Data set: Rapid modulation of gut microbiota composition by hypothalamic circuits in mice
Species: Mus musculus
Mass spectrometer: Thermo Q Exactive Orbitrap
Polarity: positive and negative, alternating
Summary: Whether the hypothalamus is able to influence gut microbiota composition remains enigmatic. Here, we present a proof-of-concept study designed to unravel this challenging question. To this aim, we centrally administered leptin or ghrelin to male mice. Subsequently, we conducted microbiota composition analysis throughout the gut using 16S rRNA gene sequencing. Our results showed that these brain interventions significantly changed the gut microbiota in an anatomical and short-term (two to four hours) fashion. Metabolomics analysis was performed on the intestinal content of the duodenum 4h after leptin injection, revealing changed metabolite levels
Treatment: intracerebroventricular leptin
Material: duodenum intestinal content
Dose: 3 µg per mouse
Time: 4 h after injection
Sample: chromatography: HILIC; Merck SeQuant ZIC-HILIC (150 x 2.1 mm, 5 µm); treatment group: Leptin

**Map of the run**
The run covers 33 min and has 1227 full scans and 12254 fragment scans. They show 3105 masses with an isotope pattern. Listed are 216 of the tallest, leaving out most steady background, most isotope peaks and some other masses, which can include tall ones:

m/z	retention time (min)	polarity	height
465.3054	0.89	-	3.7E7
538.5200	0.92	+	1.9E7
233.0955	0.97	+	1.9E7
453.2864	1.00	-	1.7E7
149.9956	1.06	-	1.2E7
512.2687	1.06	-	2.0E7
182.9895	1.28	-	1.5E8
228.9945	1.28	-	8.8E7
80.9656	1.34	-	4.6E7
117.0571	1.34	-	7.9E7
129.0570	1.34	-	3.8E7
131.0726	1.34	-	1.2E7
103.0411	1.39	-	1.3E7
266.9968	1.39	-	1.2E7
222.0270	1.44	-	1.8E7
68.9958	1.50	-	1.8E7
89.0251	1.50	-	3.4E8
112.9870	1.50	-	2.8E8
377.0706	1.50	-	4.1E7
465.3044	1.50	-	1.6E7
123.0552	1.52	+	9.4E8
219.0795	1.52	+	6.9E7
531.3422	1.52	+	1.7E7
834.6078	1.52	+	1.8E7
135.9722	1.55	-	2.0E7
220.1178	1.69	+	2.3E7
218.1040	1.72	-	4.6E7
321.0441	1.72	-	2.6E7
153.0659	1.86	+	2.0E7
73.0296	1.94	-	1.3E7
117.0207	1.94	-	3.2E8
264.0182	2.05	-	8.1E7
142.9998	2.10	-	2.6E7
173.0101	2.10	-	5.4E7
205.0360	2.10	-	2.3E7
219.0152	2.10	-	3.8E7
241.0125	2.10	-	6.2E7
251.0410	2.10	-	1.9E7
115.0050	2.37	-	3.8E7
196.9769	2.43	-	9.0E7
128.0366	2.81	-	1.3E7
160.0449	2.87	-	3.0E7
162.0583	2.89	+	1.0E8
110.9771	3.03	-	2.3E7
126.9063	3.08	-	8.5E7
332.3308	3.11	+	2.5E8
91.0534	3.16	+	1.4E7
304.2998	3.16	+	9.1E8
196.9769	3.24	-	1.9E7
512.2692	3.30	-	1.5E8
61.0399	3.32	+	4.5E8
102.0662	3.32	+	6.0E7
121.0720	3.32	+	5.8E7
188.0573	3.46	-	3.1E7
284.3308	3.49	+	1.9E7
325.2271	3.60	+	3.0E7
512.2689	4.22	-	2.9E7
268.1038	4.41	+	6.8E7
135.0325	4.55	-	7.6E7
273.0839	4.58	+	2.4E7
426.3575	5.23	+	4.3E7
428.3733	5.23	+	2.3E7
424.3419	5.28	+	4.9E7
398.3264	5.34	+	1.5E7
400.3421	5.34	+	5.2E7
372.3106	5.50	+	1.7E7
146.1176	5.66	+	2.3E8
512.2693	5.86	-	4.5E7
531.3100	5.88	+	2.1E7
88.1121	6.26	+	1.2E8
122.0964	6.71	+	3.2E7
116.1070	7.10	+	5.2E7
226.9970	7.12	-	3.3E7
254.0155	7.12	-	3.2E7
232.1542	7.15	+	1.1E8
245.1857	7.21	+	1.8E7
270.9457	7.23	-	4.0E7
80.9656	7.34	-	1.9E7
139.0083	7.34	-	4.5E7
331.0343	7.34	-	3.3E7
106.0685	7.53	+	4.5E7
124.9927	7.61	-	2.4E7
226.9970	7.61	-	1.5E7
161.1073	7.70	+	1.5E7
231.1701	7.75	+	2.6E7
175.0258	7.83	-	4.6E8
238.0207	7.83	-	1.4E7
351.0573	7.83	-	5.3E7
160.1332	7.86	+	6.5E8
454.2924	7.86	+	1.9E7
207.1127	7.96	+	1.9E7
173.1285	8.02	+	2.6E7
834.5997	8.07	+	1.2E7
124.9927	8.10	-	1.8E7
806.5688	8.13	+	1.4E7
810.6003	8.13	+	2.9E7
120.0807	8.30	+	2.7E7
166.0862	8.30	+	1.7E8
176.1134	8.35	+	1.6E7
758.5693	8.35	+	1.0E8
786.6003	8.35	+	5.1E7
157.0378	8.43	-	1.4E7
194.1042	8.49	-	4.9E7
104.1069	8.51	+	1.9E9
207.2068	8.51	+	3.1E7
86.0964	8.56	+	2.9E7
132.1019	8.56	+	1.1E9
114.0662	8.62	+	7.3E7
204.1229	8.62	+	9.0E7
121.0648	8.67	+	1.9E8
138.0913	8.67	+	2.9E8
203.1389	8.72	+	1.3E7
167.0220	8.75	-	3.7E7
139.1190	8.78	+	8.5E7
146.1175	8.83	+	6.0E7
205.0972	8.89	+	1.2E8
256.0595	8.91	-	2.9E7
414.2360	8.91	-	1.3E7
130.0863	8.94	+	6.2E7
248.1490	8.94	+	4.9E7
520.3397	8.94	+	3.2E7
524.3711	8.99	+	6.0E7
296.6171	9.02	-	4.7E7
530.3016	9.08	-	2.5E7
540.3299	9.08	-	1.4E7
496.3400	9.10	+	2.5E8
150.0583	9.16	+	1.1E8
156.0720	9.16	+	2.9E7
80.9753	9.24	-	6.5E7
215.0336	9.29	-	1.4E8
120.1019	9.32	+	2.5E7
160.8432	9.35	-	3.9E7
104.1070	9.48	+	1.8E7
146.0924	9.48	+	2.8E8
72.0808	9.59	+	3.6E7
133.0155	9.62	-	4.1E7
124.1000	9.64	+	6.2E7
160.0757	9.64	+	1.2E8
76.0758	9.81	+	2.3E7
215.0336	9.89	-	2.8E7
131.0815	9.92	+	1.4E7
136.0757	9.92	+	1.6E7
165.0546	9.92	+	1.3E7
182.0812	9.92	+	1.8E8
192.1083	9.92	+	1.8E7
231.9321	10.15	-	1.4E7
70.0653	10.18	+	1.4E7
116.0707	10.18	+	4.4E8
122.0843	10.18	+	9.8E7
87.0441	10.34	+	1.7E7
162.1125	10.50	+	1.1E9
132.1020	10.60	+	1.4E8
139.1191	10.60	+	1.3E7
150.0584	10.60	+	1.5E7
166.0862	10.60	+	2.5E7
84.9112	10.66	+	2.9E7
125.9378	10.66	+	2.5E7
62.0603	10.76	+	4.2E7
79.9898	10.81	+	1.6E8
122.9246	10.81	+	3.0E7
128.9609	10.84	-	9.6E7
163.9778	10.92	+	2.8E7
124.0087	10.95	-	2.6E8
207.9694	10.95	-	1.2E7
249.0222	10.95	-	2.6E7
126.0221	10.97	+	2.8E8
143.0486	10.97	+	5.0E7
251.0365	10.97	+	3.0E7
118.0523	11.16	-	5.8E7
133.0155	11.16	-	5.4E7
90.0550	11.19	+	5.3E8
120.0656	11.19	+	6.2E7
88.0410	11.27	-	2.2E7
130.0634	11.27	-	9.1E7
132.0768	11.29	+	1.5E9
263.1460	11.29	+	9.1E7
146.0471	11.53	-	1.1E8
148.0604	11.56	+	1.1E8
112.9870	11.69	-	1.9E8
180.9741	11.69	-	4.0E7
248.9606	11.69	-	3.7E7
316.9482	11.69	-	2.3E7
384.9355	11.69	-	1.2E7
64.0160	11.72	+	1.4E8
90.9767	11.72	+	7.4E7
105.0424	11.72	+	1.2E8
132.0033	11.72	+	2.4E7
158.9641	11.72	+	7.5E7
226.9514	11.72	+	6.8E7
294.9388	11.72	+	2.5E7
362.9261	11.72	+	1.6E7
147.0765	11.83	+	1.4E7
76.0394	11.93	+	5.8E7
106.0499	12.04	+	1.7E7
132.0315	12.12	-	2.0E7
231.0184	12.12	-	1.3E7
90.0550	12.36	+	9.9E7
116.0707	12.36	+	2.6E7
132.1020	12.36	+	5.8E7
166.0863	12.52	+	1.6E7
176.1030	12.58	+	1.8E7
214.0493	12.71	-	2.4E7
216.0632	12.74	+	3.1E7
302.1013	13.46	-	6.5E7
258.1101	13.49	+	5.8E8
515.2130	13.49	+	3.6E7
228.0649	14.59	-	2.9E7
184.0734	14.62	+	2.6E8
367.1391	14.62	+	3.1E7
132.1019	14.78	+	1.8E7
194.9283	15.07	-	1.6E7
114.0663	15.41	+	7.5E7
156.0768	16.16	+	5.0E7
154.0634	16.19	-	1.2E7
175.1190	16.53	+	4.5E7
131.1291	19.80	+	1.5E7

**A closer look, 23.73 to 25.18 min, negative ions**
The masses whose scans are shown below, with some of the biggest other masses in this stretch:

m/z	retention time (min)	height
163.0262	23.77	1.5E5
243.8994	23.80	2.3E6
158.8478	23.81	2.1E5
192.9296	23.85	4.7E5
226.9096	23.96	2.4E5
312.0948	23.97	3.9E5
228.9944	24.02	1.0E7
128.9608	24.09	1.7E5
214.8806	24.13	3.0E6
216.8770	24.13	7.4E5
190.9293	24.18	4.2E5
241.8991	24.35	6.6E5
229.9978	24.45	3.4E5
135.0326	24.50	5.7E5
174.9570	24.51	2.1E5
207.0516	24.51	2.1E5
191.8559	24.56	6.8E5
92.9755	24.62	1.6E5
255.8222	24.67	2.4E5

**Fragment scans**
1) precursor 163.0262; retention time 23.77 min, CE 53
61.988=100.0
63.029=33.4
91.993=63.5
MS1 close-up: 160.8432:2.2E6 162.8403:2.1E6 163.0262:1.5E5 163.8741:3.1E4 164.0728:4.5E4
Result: Best ion formula, uncertain: C6H3N4O2-. The spectrum may be mixed.

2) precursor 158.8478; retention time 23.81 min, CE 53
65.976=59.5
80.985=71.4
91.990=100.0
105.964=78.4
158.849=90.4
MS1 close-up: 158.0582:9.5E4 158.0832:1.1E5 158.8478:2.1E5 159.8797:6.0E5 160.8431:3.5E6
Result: Reads as inorganic or metal-containing ion. Confidence 0.65.

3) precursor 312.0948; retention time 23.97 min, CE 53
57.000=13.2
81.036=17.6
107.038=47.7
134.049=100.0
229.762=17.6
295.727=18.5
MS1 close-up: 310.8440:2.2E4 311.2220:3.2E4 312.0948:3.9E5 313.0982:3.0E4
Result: Best ion formula, uncertain: C11H14N5O6-. Confidence 0.64.
Peak assignments:
  m/z 134.049 C7H6N2O-•
  m/z 107.038 C6H5NO-•

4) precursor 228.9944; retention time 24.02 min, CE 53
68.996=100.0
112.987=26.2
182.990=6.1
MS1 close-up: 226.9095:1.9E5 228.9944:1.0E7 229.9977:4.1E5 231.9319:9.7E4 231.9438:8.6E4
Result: Best ion formula, uncertain: C4H3F6O4-. Confidence 0.84.
Peak assignments:
  m/z 182.990 C3HF6O2- loss of CH2O2
  m/z 68.996 CF3-

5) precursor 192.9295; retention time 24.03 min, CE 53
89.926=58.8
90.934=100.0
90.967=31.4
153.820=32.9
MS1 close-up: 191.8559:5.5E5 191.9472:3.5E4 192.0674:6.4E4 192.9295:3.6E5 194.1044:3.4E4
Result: Reads as inorganic or metal-containing ion. Confidence 0.65.

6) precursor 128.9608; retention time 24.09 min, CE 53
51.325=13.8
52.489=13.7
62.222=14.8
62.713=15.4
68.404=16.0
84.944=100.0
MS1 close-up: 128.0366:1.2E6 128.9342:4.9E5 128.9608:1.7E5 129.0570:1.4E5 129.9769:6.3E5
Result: Reads as inorganic or metal-containing ion. A better scan would help confirm this. Confidence 0.78. The spectrum may be mixed.

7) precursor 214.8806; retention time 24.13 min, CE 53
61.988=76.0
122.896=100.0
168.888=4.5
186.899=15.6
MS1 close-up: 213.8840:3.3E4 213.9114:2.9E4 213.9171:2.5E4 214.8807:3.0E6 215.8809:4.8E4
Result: Reads as inorganic or metal-containing ion. Confidence 0.80.

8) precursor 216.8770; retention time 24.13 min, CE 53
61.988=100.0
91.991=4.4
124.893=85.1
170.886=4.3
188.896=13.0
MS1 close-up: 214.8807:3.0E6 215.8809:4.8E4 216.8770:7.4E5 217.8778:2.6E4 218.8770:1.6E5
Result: Reads as inorganic or metal-containing ion. Confidence 0.80.

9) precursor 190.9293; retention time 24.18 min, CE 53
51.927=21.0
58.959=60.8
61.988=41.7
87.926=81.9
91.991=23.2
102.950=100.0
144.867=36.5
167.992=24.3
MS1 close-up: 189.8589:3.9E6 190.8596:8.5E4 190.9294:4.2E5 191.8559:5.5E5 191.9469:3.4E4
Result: Reads as inorganic or metal-containing ion. Confidence 0.80.

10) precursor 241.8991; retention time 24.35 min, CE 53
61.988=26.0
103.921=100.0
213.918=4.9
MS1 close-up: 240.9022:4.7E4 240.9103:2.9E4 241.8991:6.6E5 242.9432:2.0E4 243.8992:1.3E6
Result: Reads as inorganic or metal-containing ion. Confidence 0.80.

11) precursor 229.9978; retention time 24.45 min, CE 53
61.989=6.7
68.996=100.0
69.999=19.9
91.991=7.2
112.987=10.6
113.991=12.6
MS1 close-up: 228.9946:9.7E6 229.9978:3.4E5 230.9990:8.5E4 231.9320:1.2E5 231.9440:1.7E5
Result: Best ion formula, uncertain: C4H3F6O4-. What was isolated is the M+1 isotope of that ion. Confidence 0.77.

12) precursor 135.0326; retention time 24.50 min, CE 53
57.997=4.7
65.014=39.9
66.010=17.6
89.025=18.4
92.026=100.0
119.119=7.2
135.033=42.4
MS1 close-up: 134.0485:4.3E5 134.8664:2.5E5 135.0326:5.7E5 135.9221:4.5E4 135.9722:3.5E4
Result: Losses from the precursor: HNCO to 92.026.

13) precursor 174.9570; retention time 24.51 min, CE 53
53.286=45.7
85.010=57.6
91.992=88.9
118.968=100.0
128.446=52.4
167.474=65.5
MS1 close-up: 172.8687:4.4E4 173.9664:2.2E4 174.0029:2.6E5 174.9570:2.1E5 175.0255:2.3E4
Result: Reads as inorganic or metal-containing ion. A better scan would help confirm this. Confidence 0.78.

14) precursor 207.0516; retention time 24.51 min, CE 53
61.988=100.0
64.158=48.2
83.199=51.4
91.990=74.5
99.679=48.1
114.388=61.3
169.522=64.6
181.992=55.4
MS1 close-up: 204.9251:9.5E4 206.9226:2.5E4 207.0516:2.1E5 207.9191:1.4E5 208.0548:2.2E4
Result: Best ion formula, uncertain: C7H11O7-. A better scan would help confirm this. Some main peaks are unassigned, so the spectrum may be mixed.

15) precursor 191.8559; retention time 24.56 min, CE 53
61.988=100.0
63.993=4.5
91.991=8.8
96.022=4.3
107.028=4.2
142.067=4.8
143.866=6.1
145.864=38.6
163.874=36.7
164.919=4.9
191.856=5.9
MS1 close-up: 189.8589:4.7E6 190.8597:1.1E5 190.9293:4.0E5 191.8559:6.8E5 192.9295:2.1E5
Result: Reads as inorganic or metal-containing ion. Confidence 0.80.

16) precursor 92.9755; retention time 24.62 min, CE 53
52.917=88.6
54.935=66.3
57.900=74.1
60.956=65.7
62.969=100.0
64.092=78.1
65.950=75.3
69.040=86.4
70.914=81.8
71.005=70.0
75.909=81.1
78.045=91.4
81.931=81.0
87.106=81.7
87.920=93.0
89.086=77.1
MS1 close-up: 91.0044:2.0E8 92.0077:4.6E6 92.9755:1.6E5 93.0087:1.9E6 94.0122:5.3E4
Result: Reads as inorganic or metal-containing ion. Confidence 0.65. The spectrum may be mixed.

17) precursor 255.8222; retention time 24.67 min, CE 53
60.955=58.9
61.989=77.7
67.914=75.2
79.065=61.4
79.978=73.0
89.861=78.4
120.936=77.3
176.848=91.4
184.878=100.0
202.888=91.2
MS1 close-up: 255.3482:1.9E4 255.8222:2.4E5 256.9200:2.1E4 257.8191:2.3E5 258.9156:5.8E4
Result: Reads as inorganic or metal-containing ion. Confidence 0.65.

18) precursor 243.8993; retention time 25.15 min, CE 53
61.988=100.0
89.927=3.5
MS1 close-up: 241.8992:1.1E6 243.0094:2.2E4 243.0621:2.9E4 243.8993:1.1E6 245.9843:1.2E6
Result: Reads as inorganic or metal-containing ion. A better scan would help confirm this. Confidence 0.78.

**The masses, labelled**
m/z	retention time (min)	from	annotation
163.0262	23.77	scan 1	tentatively C6H3N4O2- (the spectrum may be mixed)
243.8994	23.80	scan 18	probably an inorganic or metal-containing ion
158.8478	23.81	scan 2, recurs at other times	probably an inorganic or metal-containing ion (perhaps background, or a peak's tail)
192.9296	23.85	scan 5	probably an inorganic or metal-containing ion
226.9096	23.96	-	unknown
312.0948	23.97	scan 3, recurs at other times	tentatively C11H14N5O6- (perhaps background, or a peak's tail)
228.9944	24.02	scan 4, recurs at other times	tentatively C4H3F6O4- (perhaps background, or a peak's tail)
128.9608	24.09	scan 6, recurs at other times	probably an inorganic or metal-containing ion (perhaps background, or a peak's tail)
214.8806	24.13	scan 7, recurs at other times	probably an inorganic or metal-containing ion (perhaps background, or a peak's tail)
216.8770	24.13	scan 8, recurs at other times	probably an inorganic or metal-containing ion (perhaps background, or a peak's tail)
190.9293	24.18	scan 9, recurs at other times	probably an inorganic or metal-containing ion (perhaps background, or a peak's tail)
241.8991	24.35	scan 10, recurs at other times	probably an inorganic or metal-containing ion (perhaps background, or a peak's tail)
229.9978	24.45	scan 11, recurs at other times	perhaps an isotope peak of C4H3F6O4- (perhaps background, or a peak's tail)
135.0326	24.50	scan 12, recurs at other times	unknown (perhaps background, or a peak's tail)
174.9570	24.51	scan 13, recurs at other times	probably an inorganic or metal-containing ion (perhaps background, or a peak's tail)
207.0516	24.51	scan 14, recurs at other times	tentatively C7H11O7- (the spectrum may be mixed) (perhaps background, or a peak's tail)
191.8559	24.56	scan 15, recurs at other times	probably an inorganic or metal-containing ion (perhaps background, or a peak's tail)
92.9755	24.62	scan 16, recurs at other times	probably an inorganic or metal-containing ion (perhaps background, or a peak's tail)
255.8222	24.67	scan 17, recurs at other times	probably an inorganic or metal-containing ion (perhaps background, or a peak's tail)